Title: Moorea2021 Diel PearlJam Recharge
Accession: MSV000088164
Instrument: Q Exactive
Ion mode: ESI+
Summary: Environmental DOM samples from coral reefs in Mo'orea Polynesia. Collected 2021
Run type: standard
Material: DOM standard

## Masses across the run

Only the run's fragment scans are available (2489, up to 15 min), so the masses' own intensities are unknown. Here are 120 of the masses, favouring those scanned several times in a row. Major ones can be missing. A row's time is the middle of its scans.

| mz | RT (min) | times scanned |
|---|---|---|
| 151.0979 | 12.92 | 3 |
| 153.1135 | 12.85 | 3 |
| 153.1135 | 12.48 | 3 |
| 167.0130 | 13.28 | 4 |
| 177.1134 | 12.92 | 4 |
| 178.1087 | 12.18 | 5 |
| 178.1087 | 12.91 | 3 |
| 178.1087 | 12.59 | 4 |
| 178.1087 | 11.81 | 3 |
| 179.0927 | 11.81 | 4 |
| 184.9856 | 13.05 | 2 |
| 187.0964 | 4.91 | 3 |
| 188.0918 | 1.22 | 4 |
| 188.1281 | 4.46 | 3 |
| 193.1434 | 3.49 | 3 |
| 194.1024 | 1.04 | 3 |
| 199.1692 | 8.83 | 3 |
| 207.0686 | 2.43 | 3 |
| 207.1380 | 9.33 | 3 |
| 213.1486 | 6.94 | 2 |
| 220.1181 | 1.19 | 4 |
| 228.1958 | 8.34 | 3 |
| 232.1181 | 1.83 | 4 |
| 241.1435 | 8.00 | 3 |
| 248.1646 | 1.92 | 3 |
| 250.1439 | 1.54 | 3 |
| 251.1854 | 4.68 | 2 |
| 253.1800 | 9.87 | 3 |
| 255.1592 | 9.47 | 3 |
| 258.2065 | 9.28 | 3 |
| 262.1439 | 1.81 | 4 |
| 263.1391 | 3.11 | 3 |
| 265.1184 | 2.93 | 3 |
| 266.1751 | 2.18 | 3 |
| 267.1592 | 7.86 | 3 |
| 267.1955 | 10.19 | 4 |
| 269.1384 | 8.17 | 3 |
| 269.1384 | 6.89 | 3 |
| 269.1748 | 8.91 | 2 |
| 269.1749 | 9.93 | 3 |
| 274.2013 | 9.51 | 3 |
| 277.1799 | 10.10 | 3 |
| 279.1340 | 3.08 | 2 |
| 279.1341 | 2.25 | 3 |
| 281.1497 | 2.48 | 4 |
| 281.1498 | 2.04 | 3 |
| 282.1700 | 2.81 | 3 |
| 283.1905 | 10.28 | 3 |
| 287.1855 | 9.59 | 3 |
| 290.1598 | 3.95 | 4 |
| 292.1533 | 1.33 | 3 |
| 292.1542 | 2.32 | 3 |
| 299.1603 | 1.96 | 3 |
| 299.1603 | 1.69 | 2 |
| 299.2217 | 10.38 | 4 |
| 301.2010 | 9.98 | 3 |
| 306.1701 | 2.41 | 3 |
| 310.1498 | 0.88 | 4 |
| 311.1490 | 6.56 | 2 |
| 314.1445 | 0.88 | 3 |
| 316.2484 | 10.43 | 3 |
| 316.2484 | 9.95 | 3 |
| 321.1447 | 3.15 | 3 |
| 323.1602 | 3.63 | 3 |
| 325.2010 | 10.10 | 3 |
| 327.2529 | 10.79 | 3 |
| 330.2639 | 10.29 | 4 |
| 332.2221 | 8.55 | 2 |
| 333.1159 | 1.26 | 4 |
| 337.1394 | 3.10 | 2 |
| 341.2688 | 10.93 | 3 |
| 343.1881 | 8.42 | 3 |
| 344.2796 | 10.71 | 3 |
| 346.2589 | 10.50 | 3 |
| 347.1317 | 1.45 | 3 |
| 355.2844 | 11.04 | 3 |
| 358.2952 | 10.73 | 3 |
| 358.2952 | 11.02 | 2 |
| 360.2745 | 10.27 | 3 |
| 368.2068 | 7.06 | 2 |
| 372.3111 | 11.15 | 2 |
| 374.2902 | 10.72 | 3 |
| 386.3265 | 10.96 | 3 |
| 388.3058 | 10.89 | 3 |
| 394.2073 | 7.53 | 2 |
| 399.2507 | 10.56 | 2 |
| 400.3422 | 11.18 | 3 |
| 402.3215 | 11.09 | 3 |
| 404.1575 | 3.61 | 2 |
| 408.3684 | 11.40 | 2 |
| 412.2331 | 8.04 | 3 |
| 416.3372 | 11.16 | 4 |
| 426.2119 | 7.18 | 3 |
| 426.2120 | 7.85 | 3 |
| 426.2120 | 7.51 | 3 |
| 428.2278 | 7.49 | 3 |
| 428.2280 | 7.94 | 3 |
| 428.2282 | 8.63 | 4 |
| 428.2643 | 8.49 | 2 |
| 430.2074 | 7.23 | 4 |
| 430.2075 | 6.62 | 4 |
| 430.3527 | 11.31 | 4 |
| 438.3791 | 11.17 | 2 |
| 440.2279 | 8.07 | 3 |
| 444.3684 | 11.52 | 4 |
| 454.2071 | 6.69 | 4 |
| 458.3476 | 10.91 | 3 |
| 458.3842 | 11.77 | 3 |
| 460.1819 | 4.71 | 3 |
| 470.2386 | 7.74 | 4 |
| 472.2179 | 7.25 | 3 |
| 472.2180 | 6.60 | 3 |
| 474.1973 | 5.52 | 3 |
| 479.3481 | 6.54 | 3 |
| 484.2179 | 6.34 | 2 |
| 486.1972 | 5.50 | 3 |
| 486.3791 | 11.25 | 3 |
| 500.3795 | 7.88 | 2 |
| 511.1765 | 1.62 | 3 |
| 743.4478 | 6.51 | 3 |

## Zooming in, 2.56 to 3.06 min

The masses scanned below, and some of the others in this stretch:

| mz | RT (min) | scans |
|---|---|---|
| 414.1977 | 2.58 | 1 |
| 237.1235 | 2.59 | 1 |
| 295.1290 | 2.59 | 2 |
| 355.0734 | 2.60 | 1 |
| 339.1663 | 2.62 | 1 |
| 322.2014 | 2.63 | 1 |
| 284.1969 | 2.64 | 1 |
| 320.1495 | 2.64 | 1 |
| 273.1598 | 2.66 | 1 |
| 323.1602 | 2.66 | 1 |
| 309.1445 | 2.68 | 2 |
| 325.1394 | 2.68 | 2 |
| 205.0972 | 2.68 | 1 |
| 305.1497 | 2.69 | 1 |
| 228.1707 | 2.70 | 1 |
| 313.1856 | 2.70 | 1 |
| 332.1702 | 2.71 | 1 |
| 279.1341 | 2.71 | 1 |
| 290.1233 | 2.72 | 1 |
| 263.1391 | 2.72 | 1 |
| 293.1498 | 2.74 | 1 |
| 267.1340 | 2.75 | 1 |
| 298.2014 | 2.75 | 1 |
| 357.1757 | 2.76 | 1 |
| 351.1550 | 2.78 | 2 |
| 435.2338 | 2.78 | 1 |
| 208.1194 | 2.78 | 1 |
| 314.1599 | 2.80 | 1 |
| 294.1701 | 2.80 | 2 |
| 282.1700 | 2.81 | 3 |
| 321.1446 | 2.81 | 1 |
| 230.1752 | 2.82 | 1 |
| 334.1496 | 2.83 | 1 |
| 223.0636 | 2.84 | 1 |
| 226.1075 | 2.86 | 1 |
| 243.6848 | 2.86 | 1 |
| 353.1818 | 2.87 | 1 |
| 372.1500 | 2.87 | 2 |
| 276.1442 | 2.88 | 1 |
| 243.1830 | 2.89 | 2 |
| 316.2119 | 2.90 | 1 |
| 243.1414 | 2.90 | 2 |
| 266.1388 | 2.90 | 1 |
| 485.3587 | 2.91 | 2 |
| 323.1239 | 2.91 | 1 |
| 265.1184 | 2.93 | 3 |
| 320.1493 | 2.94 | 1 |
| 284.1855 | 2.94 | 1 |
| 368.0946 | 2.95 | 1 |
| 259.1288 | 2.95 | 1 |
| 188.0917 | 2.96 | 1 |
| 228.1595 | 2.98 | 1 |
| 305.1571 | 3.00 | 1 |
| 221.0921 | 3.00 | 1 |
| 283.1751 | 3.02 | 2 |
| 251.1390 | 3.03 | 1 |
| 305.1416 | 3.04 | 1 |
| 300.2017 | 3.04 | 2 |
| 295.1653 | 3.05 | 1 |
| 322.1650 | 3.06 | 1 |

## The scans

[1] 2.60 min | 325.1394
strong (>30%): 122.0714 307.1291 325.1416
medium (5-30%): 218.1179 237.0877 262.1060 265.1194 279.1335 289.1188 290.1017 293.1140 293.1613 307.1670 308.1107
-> Ion formula C15H21N2O6+; adduct and structure open.
Peak assignments: 218.1179 C13H16NO2+ (loss of C2H5NO4) | 237.0877 C11H13N2O4+ (loss of C4H8O2) | 265.1194 C13H17N2O4+ (loss of C2H4O2) | 279.1335 C14H19N2O4+ (loss of CH2O2) | 289.1188 C15H17N2O4+ (loss of 2 H2O) | 290.1017 C15H16NO5+ (loss of H2O + NH3) | 293.1140 C14H17N2O5+ (loss of CH4O) | 307.1291 C15H19N2O5+ (loss of H2O) | 325.1416 C15H21N2O6+ precursor

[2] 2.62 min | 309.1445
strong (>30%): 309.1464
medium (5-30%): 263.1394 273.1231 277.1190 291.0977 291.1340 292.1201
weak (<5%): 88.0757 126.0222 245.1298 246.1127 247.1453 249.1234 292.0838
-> Ion formula C15H21N2O5+; adduct and structure open.
Peak assignments: 88.0757 C4H10NO+ | 246.1127 C14H16NO3+ (loss of CH5NO2) | 249.1234 C13H17N2O3+ (loss of C2H4O2) | 263.1394 C14H19N2O3+ (loss of CH2O2) | 273.1231 C15H17N2O3+ (loss of 2 H2O) | 277.1190 C14H17N2O4+ (loss of CH4O) | 291.1340 C15H19N2O4+ (loss of H2O) | 309.1464 C15H21N2O5+ precursor

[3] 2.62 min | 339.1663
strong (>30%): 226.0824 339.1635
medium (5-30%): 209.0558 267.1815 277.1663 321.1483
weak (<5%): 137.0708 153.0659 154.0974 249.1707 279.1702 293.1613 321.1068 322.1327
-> Ranked ion formulas (unconfirmed): C15H23N4O5+ 0.73. Top candidate: [M+H]+ of C15H22N4O5. Assuming C15H23N4O5+: assigned product ions: 293.1613 C14H21N4O3+, 277.1663 C14H21N4O2+, 267.1815 C13H23N4O2+, 249.1707 C13H21N4O+, 226.0824 C9H12N3O4+, 209.0558 C9H9N2O4+, 154.0974 C7H12N3O+, 153.0659 C7H9N2O2+, 137.0708 C7H9N2O+.

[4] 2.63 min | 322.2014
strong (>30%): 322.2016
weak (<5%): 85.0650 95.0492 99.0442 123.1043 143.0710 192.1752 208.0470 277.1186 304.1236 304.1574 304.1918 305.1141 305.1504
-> Ion formula probably C18H28NO4+.
Peak assignments: 85.0650 C5H9O+ | 95.0492 C6H7O+ | 99.0442 C5H7O2+ | 143.0710 C7H11O3+ (loss of C11H17NO) | 192.1752 C13H22N+ (loss of C5H6O4) | 304.1918 C18H26NO3+ (loss of H2O) | 322.2016 C18H28NO4+ precursor

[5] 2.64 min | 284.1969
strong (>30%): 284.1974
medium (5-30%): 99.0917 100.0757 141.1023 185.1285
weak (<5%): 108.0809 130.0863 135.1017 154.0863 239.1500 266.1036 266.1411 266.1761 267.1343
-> Ion C14H26N3O3+, likely [M+H]+ of C14H25N3O3; structure open.
Peak assignments: 99.0917 C5H11N2+ (loss of C9H15NO3) | 100.0757 C5H10NO+ (loss of C9H16N2O2) | 108.0809 C7H10N+ (loss of C7H16N2O3) | 130.0863 C6H12NO2+ (loss of C8H14N2O) | 135.1017 C6H15O3+ (loss of C8H11N3) | 141.1023 C7H13N2O+ (loss of C7H13NO2) | 154.0863 C8H12NO2+ (loss of C6H14N2O) | 185.1285 C9H17N2O2+ (loss of C5H9NO) | 284.1974 C14H26N3O3+ precursor

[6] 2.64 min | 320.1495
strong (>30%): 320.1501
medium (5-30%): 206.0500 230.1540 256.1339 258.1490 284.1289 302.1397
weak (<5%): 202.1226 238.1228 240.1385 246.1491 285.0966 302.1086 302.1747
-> Ion C17H22NO5+, likely [M+H]+ of C17H21NO5; structure open.
Ranked candidates for C17H21NO5 [M+H]+: C=C1CC(C2CCC3N2C(=O)CCC32CC(C)C(=O)O2)OC1=O (6%) | CCC1C2C(CCCN3C(=O)C=CC23O)OC12C=C(C)C(=O)O2 (4%) | something else (90%)
Peak assignments: 202.1226 C13H16NO+ (loss of C4H6O4) | 230.1540 C15H20NO+ (loss of C2H2O4) | 238.1228 C16H16NO+ | 240.1385 C16H18NO+ (loss of CH4O4) | 246.1491 C15H20NO2+ (loss of C2H2O3) | 256.1339 C16H18NO2+ (loss of CH2O2 + H2O) | 258.1490 C16H20NO2+ (loss of CH2O3) | 284.1289 C17H18NO3+ (loss of 2 H2O) | 302.1397 C17H20NO4+ (loss of H2O) | 320.1501 C17H22NO5+ precursor

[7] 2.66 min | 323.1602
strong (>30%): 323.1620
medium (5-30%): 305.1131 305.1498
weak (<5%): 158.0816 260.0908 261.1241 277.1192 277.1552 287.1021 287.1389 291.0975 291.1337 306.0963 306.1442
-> Ion formula probably C16H23N2O5+. Another ion of the same compound would help confirm this.
Peak assignments: 158.0816 C7H12NO3+ (loss of C9H11NO2) | 261.1241 C14H17N2O3+ (loss of C2H6O2) | 277.1192 C14H17N2O4+ (loss of C2H6O) | 277.1552 C15H21N2O3+ (loss of CH2O2) | 287.1389 C16H19N2O3+ (loss of 2 H2O) | 291.1337 C15H19N2O4+ (loss of CH4O) | 305.1498 C16H21N2O4+ (loss of H2O) | 323.1620 C16H23N2O5+ precursor

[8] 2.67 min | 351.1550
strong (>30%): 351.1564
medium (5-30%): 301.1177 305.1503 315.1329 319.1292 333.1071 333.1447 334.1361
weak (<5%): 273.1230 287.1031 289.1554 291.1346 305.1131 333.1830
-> Ion C17H23N2O6+, likely [M+H]+ of C17H22N2O6; structure open.
Peak assignments: 273.1230 C15H17N2O3+ (loss of C2H6O3) | 287.1031 C15H15N2O4+ | 289.1554 C16H21N2O3+ (loss of CH2O3) | 291.1346 C15H19N2O4+ (loss of C2H4O2) | 301.1177 C16H17N2O4+ | 305.1131 C15H17N2O5+ (loss of C2H6O) | 305.1503 C16H21N2O4+ (loss of CH2O2) | 319.1292 C16H19N2O5+ (loss of CH4O) | 333.1447 C17H21N2O5+ (loss of H2O) | 351.1564 C17H23N2O6+ precursor

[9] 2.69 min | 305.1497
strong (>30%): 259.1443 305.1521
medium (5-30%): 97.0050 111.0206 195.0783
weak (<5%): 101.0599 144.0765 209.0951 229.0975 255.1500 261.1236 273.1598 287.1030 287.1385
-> Ranked ion formulas (unconfirmed): C16H21N2O4+ 0.95. Top candidate: [M+H]+ of C16H20N2O4. Assuming C16H21N2O4+: fragment formulas: 287.1385 C16H19N2O3+, 261.1236 C14H17N2O3+, 259.1443 C15H19N2O2+, 229.0975 C13H13N2O2+, 101.0599 C5H9O2+. Neutral losses: CH2O2 to 259.1443.

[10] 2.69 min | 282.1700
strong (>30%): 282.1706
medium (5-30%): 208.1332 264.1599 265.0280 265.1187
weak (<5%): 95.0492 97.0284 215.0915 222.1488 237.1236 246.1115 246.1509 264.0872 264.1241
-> Ion C15H24NO4+, likely [M+H]+ of C15H23NO4; structure open.
Peak assignments: 95.0492 C6H7O+ (loss of C9H17NO3) | 97.0284 C5H5O2+ (loss of C10H19NO2) | 208.1332 C12H18NO2+ (loss of C3H6O2) | 222.1488 C13H20NO2+ (loss of C2H4O2) | 264.1599 C15H22NO3+ (loss of H2O) | 282.1706 C15H24NO4+ precursor

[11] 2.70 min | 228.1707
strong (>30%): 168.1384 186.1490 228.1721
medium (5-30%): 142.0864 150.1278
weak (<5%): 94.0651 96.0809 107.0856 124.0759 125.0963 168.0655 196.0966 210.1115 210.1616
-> Ion formula probably C11H22N3O2+.
Peak assignments: 142.0864 C7H12NO2+ (loss of C4H10N2) | 150.1278 C10H16N+ (loss of CH6N2O2) | 168.1384 C10H18NO+ (loss of CH4N2O) | 186.1490 C10H20NO2+ (loss of CH2N2) | 228.1721 C11H22N3O2+ precursor

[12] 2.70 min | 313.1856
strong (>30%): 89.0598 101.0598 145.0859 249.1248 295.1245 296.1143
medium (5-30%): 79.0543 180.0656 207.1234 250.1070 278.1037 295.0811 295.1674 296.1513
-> Low-mass fragments fit 101.0598 C5H9O2+, 89.0598 C4H9O2+, 79.0543 C6H7+.

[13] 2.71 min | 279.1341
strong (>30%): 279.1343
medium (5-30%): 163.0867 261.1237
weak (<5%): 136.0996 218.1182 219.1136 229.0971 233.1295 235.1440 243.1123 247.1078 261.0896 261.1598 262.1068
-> Ion formula C14H19N2O4+; adduct and structure open.
Peak assignments: 163.0867 C9H11N2O+ (loss of C5H8O3) | 218.1182 C13H16NO2+ (loss of CH3NO2) | 219.1136 C12H15N2O2+ (loss of C2H4O2) | 229.0971 C13H13N2O2+ | 233.1295 C13H17N2O2+ (loss of CH2O2) | 235.1440 C13H19N2O2+ (loss of CO2) | 243.1123 C14H15N2O2+ (loss of 2 H2O) | 247.1078 C13H15N2O3+ (loss of CH4O) | 261.1237 C14H17N2O3+ (loss of H2O) | 262.1068 C14H16NO4+ (loss of NH3) | 279.1343 C14H19N2O4+ precursor

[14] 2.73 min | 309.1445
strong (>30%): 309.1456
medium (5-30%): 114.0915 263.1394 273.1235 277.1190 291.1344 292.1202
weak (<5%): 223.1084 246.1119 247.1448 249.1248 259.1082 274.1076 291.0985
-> Ion formula C15H21N2O5+; adduct and structure open.
Peak assignments: 114.0915 C6H12NO+ (loss of C9H9NO4) | 223.1084 C11H15N2O3+ (loss of C4H6O2) | 246.1119 C14H16NO3+ (loss of CH5NO2) | 247.1448 C14H19N2O2+ (loss of CH2O3) | 259.1082 C14H15N2O3+ | 263.1394 C14H19N2O3+ (loss of CH2O2) | 273.1235 C15H17N2O3+ (loss of 2 H2O) | 274.1076 C15H16NO4+ (loss of H2O + NH3) | 277.1190 C14H17N2O4+ (loss of CH4O) | 291.1344 C15H19N2O4+ (loss of H2O) | 309.1456 C15H21N2O5+ precursor

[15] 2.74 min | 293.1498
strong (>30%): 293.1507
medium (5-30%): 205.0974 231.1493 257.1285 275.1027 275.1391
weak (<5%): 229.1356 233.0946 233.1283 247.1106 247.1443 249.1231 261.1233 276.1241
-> Ion formula C15H21N2O4+; adduct and structure open.
Peak assignments: 205.0974 C11H13N2O2+ (loss of C4H8O2) | 231.1493 C14H19N2O+ (loss of CH2O3) | 233.1283 C13H17N2O2+ (loss of C2H4O2) | 247.1443 C14H19N2O2+ (loss of CH2O2) | 249.1231 C13H17N2O3+ (loss of C2H4O) | 257.1285 C15H17N2O2+ (loss of 2 H2O) | 261.1233 C14H17N2O3+ (loss of CH4O) | 275.1391 C15H19N2O3+ (loss of H2O) | 276.1241 C15H18NO4+ (loss of NH3) | 293.1507 C15H21N2O4+ precursor

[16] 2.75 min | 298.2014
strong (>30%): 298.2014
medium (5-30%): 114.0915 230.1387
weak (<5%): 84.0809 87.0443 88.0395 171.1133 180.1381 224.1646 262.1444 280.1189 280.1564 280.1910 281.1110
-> Ion formula probably C16H28NO4+.
Peak assignments: 84.0809 C5H10N+ | 87.0443 C4H7O2+ | 88.0395 C3H6NO2+ | 114.0915 C6H12NO+ (loss of C10H16O3) | 180.1381 C11H18NO+ (loss of C5H10O3) | 224.1646 C13H22NO2+ (loss of C3H6O2) | 230.1387 C11H20NO4+ (loss of C5H8) | 280.1910 C16H26NO3+ (loss of H2O) | 298.2014 C16H28NO4+ precursor

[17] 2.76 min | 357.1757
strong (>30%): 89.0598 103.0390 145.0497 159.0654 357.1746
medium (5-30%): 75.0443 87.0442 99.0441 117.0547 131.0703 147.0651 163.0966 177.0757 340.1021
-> Ion C14H29O10+, likely [M+H]+ of C14H28O10; structure open.
Peak assignments: 75.0443 C3H7O2+ | 87.0442 C4H7O2+ | 89.0598 C4H9O2+ | 99.0441 C5H7O2+ | 103.0390 C4H7O3+ | 117.0547 C5H9O3+ | 131.0703 C6H11O3+ | 145.0497 C6H9O4+ | 147.0651 C6H11O4+ | 159.0654 C7H11O4+ | 163.0966 C7H15O4+ (loss of C7H14O6) | 177.0757 C7H13O5+ (loss of C7H16O5) | 357.1746 C14H29O10+ precursor

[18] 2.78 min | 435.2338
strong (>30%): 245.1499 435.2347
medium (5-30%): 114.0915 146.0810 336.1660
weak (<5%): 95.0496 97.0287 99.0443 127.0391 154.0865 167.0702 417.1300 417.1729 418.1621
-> Ranked ion formulas (unconfirmed): C19H35N2O9+ 0.47. Low-mass fragments fit 154.0865 C8H12NO2+, 146.0810 C6H12NO3+, 127.0391 C6H7O3+, 114.0915 C6H12NO+, 99.0443 C5H7O2+, 97.0287 C5H5O2+, 95.0496 C6H7O+.

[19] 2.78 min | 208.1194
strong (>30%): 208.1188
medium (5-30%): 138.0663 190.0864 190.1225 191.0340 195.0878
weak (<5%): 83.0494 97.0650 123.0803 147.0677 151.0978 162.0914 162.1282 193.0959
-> Ion formula probably C9H14N5O+. This spectrum alone may not be enough to confirm it.

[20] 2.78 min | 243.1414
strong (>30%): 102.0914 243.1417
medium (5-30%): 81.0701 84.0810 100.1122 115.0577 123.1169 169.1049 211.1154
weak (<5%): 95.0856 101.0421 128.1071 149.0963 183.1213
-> Low-mass fragments fit 123.1169 C9H15+, 102.0914 C5H12NO+, 84.0810 C5H10N+, 81.0701 C6H9+.

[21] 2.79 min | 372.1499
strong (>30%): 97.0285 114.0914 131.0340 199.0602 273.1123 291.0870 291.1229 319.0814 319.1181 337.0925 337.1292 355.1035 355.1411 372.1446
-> Low-mass fragments fit 131.0340 C5H7O4+, 114.0914 C6H12NO+, 97.0285 C5H5O2+.

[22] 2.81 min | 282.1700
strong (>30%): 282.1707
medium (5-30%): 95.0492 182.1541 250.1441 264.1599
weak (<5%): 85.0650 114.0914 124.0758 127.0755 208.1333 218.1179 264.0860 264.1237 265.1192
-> Ion formula C15H24NO4+; adduct and structure open.
Ranked candidates for C15H23NO4 [M+H]+: 11-azaartemisinin, CC1CCC2C(C)C(O)=NC3OC4(C)CCC1C32OO4 (10%) | ethyl 4-[bis(2-hydroxypropyl)amino]benzoate, CCOC(=O)c1ccc(N(CC(C)O)CC(C)O)cc1 (4%) | something else (86%)
Peak assignments: 85.0650 C5H9O+ (loss of C10H15NO3) | 95.0492 C6H7O+ (loss of C9H17NO3) | 114.0914 C6H12NO+ (loss of C9H12O3) | 124.0758 C7H10NO+ (loss of C8H14O3) | 127.0755 C7H11O2+ (loss of C8H13NO2) | 182.1541 C11H20NO+ (loss of C4H4O3) | 208.1333 C12H18NO2+ (loss of C3H6O2) | 218.1179 C13H16NO2+ | 250.1441 C14H20NO3+ (loss of CH4O) | 264.1599 C15H22NO3+ (loss of H2O) | 282.1707 C15H24NO4+ precursor

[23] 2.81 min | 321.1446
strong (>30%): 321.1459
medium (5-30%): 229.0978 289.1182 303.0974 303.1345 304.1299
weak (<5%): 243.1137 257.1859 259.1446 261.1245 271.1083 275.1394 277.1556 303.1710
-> Ion formula C16H21N2O5+; adduct and structure open.
Peak assignments: 229.0978 C13H13N2O2+ (loss of C3H8O3) | 243.1137 C14H15N2O2+ (loss of C2H6O3) | 259.1446 C15H19N2O2+ (loss of CH2O3) | 261.1245 C14H17N2O3+ (loss of C2H4O2) | 271.1083 C15H15N2O3+ | 275.1394 C15H19N2O3+ (loss of CH2O2) | 277.1556 C15H21N2O3+ (loss of CO2) | 289.1182 C15H17N2O4+ (loss of CH4O) | 303.1345 C16H19N2O4+ (loss of H2O) | 321.1459 C16H21N2O5+ precursor

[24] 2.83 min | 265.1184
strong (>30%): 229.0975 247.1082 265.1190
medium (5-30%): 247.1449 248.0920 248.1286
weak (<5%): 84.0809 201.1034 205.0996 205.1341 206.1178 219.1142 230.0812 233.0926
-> Ion formula C13H17N2O4+; adduct and structure open.
Peak assignments: 206.1178 C12H16NO2+ (loss of CHNO2) | 229.0975 C13H13N2O2+ (loss of 2 H2O) | 233.0926 C12H13N2O3+ (loss of CH4O) | 247.1082 C13H15N2O3+ (loss of H2O) | 248.0920 C13H14NO4+ (loss of NH3) | 265.1190 C13H17N2O4+ precursor

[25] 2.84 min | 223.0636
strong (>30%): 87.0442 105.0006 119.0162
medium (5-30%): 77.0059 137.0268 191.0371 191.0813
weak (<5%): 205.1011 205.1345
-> Tentatively methyl 3-(3-methoxy-3-oxopropyl)sulfinylpropanoate, COC(=O)CCS(=O)CCC(=O)OC (C8H14O5S, [M+H]+). Class: Carboxylic acids and derivatives.
Ranked candidates for C8H14O5S [M+H]+: methyl 3-(3-methoxy-3-oxopropyl)sulfinylpropanoate, COC(=O)CCS(=O)CCC(=O)OC (52%) | something else (48%)
Peak assignments: 77.0059 C2H5OS+ (loss of C6H10O4) | 87.0442 C4H7O2+ (loss of C4H8O3S) | 105.0006 C3H5O2S+ (loss of C5H10O3) | 119.0162 C4H7O2S+ (loss of C4H8O3) | 137.0268 C4H9O3S+ (loss of C4H6O2) | 191.0371 C7H11O4S+ (loss of CH4O)

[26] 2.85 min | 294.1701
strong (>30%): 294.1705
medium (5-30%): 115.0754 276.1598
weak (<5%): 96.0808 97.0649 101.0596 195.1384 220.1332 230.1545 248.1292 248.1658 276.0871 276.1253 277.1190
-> Ion formula C16H24NO4+; adduct and structure open.
Peak assignments: 96.0808 C6H10N+ (loss of C10H14O4) | 97.0649 C6H9O+ (loss of C10H15NO3) | 101.0596 C5H9O2+ (loss of C11H15NO2) | 115.0754 C6H11O2+ (loss of C10H13NO2) | 195.1384 C12H19O2+ (loss of C4H5NO2) | 220.1332 C13H18NO2+ (loss of C3H6O2) | 230.1545 C15H20NO+ (loss of CH2O2 + H2O) | 248.1292 C14H18NO3+ (loss of C2H6O) | 276.1598 C16H22NO3+ (loss of H2O) | 294.1705 C16H24NO4+ precursor

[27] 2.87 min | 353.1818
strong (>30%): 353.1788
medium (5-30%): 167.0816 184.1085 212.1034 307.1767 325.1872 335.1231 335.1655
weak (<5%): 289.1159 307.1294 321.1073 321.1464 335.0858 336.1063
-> Neutral losses: CO to 325.1872, CH2O2 to 307.1767. Low-mass fragments fit 167.0816 C8H11N2O2+.

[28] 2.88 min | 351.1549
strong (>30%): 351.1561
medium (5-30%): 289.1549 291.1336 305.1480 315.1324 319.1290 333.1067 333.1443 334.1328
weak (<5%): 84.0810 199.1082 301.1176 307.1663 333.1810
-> Ion formula probably C17H23N2O6+.
Peak assignments: 84.0810 C5H10N+ | 199.1082 C9H15N2O3+ (loss of C8H8O3) | 289.1549 C16H21N2O3+ (loss of CH2O3) | 291.1336 C15H19N2O4+ (loss of C2H4O2) | 301.1176 C16H17N2O4+ | 307.1663 C16H23N2O4+ (loss of CO2) | 319.1290 C16H19N2O5+ (loss of CH4O) | 333.1443 C17H21N2O5+ (loss of H2O) | 351.1561 C17H23N2O6+ precursor

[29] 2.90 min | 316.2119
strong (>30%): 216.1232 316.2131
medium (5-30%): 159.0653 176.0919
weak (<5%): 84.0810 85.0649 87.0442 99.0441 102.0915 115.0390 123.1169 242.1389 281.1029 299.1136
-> Tentatively COC(=O)CCC(=O)OCCN1C(C)(C)CC(O)CC1(C)C (C16H29NO5, [M+H]+).
Ranked candidates for C16H29NO5 [M+H]+: COC(=O)CCC(=O)OCCN1C(C)(C)CC(O)CC1(C)C (65%) | C=C(CC(=O)OC)OOCCN1C(C)(C)CC(O)CC1(C)C (6%) | COC(=O)CCC(=O)OCCN1C(C)(C)CCC(O)C1(C)C (3%) | something else (26%)
Peak assignments: 84.0810 C5H10N+ | 85.0649 C5H9O+ | 87.0442 C4H7O2+ | 99.0441 C5H7O2+ | 102.0915 C5H12NO+ | 115.0390 C5H7O3+ | 159.0653 C7H11O4+ (loss of C9H19NO) | 176.0919 C7H14NO4+ (loss of C9H16O) | 216.1232 C10H18NO4+ (loss of C6H12O) | 242.1389 C12H20NO4+ (loss of C4H10O) | 316.2131 C16H30NO5+ precursor

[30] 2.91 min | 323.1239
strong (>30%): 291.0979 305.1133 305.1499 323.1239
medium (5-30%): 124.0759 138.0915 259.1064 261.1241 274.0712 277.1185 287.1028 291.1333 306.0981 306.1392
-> Ion formula probably C15H19N2O6+.
Peak assignments: 124.0759 C7H10NO+ (loss of C8H9NO5) | 138.0915 C8H12NO+ (loss of C7H7NO5) | 261.1241 C14H17N2O3+ (loss of CH2O3) | 274.0712 C14H12NO5+ | 277.1185 C14H17N2O4+ (loss of CH2O2) | 287.1028 C15H15N2O4+ (loss of 2 H2O) | 291.0979 C14H15N2O5+ (loss of CH4O) | 305.1133 C15H17N2O5+ (loss of H2O) | 306.0981 C15H16NO6+ (loss of NH3) | 323.1239 C15H19N2O6+ precursor

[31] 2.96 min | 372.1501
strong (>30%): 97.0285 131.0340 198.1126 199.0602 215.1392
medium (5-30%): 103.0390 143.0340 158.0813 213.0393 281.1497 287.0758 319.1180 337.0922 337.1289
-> Ion formula probably C13H26NO11+.
Peak assignments: 97.0285 C5H5O2+ | 103.0390 C4H7O3+ | 131.0340 C5H7O4+ | 143.0340 C6H7O4+ | 158.0813 C7H12NO3+ | 198.1126 C10H16NO3+ | 199.0602 C9H11O5+ | 287.0758 C12H15O8+

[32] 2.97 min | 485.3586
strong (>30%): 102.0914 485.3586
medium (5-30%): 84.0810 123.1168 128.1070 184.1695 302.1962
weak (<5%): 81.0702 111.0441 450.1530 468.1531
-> Likely CC1(C)CC(OC(=O)CCC(=O)OC2CC(C)(C)N(CCO)C(C)(C)C2)CC(C)(C)N1CCO (C26H48N2O6, [M+H]+). Class: Piperidines.
Ranked candidates for C26H48N2O6 [M+H]+: CC1(C)CC(OC(=O)CCC(=O)OC2CC(C)(C)N(CCO)C(C)(C)C2)CC(C)(C)N1CCO (71%) | CCON1C(C)(C)CC(OC(=O)CCC(=O)OC2CC(C)(C)N(OCC)C(C)(C)C2)CC1(C)C (4%) | something else (25%)
Peak assignments: 84.0810 C5H10N+ tetrahydropyridinium (piperidine type) | 102.0914 C5H12NO+ | 123.1168 C9H15+ | 128.1070 C7H14NO+ | 184.1695 C11H22NO+ from *C1CC(C)(C)N(CCO)C(C)(C)C1 | 302.1962 C15H28NO5+ from *OC(=O)CCC(=O)OC1CC(C)(C)N(CCO)C(C)(C)C1 | 485.3586 C26H49N2O6+ precursor

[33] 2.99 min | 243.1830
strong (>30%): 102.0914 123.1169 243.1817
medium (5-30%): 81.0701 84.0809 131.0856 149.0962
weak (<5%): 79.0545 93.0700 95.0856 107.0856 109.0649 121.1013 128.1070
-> Low-mass fragments fit 123.1169 C9H15+, 102.0914 C5H12NO+, 84.0809 C5H10N+, 81.0701 C6H9+.

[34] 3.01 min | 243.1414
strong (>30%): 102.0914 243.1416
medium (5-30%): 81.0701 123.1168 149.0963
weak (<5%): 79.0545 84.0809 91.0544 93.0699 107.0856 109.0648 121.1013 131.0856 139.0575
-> Ion formula probably C13H23O2S+. Another ion of the same compound would help confirm this.

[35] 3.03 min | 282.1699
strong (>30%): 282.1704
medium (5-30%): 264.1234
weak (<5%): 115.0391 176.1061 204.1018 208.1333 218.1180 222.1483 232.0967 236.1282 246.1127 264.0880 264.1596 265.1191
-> Ion C15H24NO4+, likely [M+H]+ of C15H23NO4; structure open.

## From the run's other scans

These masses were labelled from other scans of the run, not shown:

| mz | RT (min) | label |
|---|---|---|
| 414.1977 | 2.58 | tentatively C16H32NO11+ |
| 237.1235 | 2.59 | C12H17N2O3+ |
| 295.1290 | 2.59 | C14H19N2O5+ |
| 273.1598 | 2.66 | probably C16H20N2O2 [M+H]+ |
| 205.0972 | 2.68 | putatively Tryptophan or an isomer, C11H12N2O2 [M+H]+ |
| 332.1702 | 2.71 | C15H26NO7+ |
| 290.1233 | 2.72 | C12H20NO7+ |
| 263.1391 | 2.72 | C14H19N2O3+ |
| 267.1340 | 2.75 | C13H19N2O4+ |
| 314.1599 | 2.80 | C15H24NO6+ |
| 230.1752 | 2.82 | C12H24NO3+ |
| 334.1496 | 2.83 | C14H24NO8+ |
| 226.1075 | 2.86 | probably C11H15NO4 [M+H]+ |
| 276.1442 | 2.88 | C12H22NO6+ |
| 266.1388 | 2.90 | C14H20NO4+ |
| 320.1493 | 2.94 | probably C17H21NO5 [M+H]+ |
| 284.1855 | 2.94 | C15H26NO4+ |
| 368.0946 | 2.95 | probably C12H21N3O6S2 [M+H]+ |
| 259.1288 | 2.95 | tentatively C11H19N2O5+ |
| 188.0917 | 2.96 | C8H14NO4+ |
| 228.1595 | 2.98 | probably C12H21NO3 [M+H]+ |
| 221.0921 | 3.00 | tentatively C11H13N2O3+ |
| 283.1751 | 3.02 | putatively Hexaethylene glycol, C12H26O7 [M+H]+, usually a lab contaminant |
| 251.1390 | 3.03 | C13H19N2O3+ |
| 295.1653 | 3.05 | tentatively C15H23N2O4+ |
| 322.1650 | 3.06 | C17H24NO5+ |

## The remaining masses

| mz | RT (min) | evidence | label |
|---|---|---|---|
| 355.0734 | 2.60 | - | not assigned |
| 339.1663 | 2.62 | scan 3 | not assigned |
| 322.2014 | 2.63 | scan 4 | tentatively C18H28NO4+ |
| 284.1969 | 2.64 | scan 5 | probably C14H25N3O3 [M+H]+ |
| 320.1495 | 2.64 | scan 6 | probably C17H21NO5 [M+H]+ |
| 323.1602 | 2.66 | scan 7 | tentatively C16H23N2O5+ |
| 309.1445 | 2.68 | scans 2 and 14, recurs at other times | C15H21N2O5+ (perhaps background, or a peak's tail) |
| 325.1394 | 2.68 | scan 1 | C15H21N2O6+ |
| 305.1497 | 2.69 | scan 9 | not assigned |
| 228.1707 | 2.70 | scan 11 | tentatively C11H22N3O2+ |
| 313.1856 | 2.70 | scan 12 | not assigned |
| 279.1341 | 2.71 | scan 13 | C14H19N2O4+ |
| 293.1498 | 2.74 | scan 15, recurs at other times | C15H21N2O4+ (perhaps background, or a peak's tail) |
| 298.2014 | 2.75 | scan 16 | tentatively C16H28NO4+ |
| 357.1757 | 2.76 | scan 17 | probably C14H28O10 [M+H]+ |
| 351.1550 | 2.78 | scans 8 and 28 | probably C17H22N2O6 [M+H]+ |
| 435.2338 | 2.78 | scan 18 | not assigned |
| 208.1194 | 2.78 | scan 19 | tentatively C9H14N5O+ |
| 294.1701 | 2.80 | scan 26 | C16H24NO4+ |
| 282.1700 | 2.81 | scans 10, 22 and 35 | probably C15H23NO4 [M+H]+ |
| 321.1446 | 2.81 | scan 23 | C16H21N2O5+ |
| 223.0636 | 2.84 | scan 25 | tentatively methyl 3-(3-methoxy-3-oxopropyl)sulfinylpropanoate, C8H14O5S [M+H]+ |
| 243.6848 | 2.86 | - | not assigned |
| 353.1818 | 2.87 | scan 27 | not assigned |
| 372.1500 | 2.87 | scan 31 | tentatively C13H26NO11+ |
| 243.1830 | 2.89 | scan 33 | not assigned |
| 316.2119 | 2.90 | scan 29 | tentatively COC(=O)CCC(=O)OCCN1C(C)(C)CC(O)CC1(C)C, C16H29NO5 [M+H]+, usually a lab contaminant |
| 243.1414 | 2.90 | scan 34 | tentatively C13H23O2S+ |
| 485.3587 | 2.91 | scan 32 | likely CC1(C)CC(OC(=O)CCC(=O)OC2CC(C)(C)N(CCO)C(C)(C)C2)CC(C)(C)N1CCO, C26H48N2O6 [M+H]+, usually a lab contaminant |
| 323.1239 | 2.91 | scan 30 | tentatively C15H19N2O6+ |
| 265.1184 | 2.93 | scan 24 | C13H17N2O4+ |
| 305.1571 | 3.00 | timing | probably [M+Na]+ of the molecule that gives 283.1751 (putatively Hexaethylene glycol), usually a lab contaminant |
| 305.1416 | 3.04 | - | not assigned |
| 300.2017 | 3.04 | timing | probably [M+NH4]+ of the molecule that gives 283.1751 (putatively Hexaethylene glycol), usually a lab contaminant |

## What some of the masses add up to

- At 3.02 min, 3 masses probably come from one molecule, putatively Hexaethylene glycol (C12H26O7), usually a lab contaminant: 283.1751 [M+H]+, 305.1571 [M+Na]+ and 300.2017 [M+NH4]+.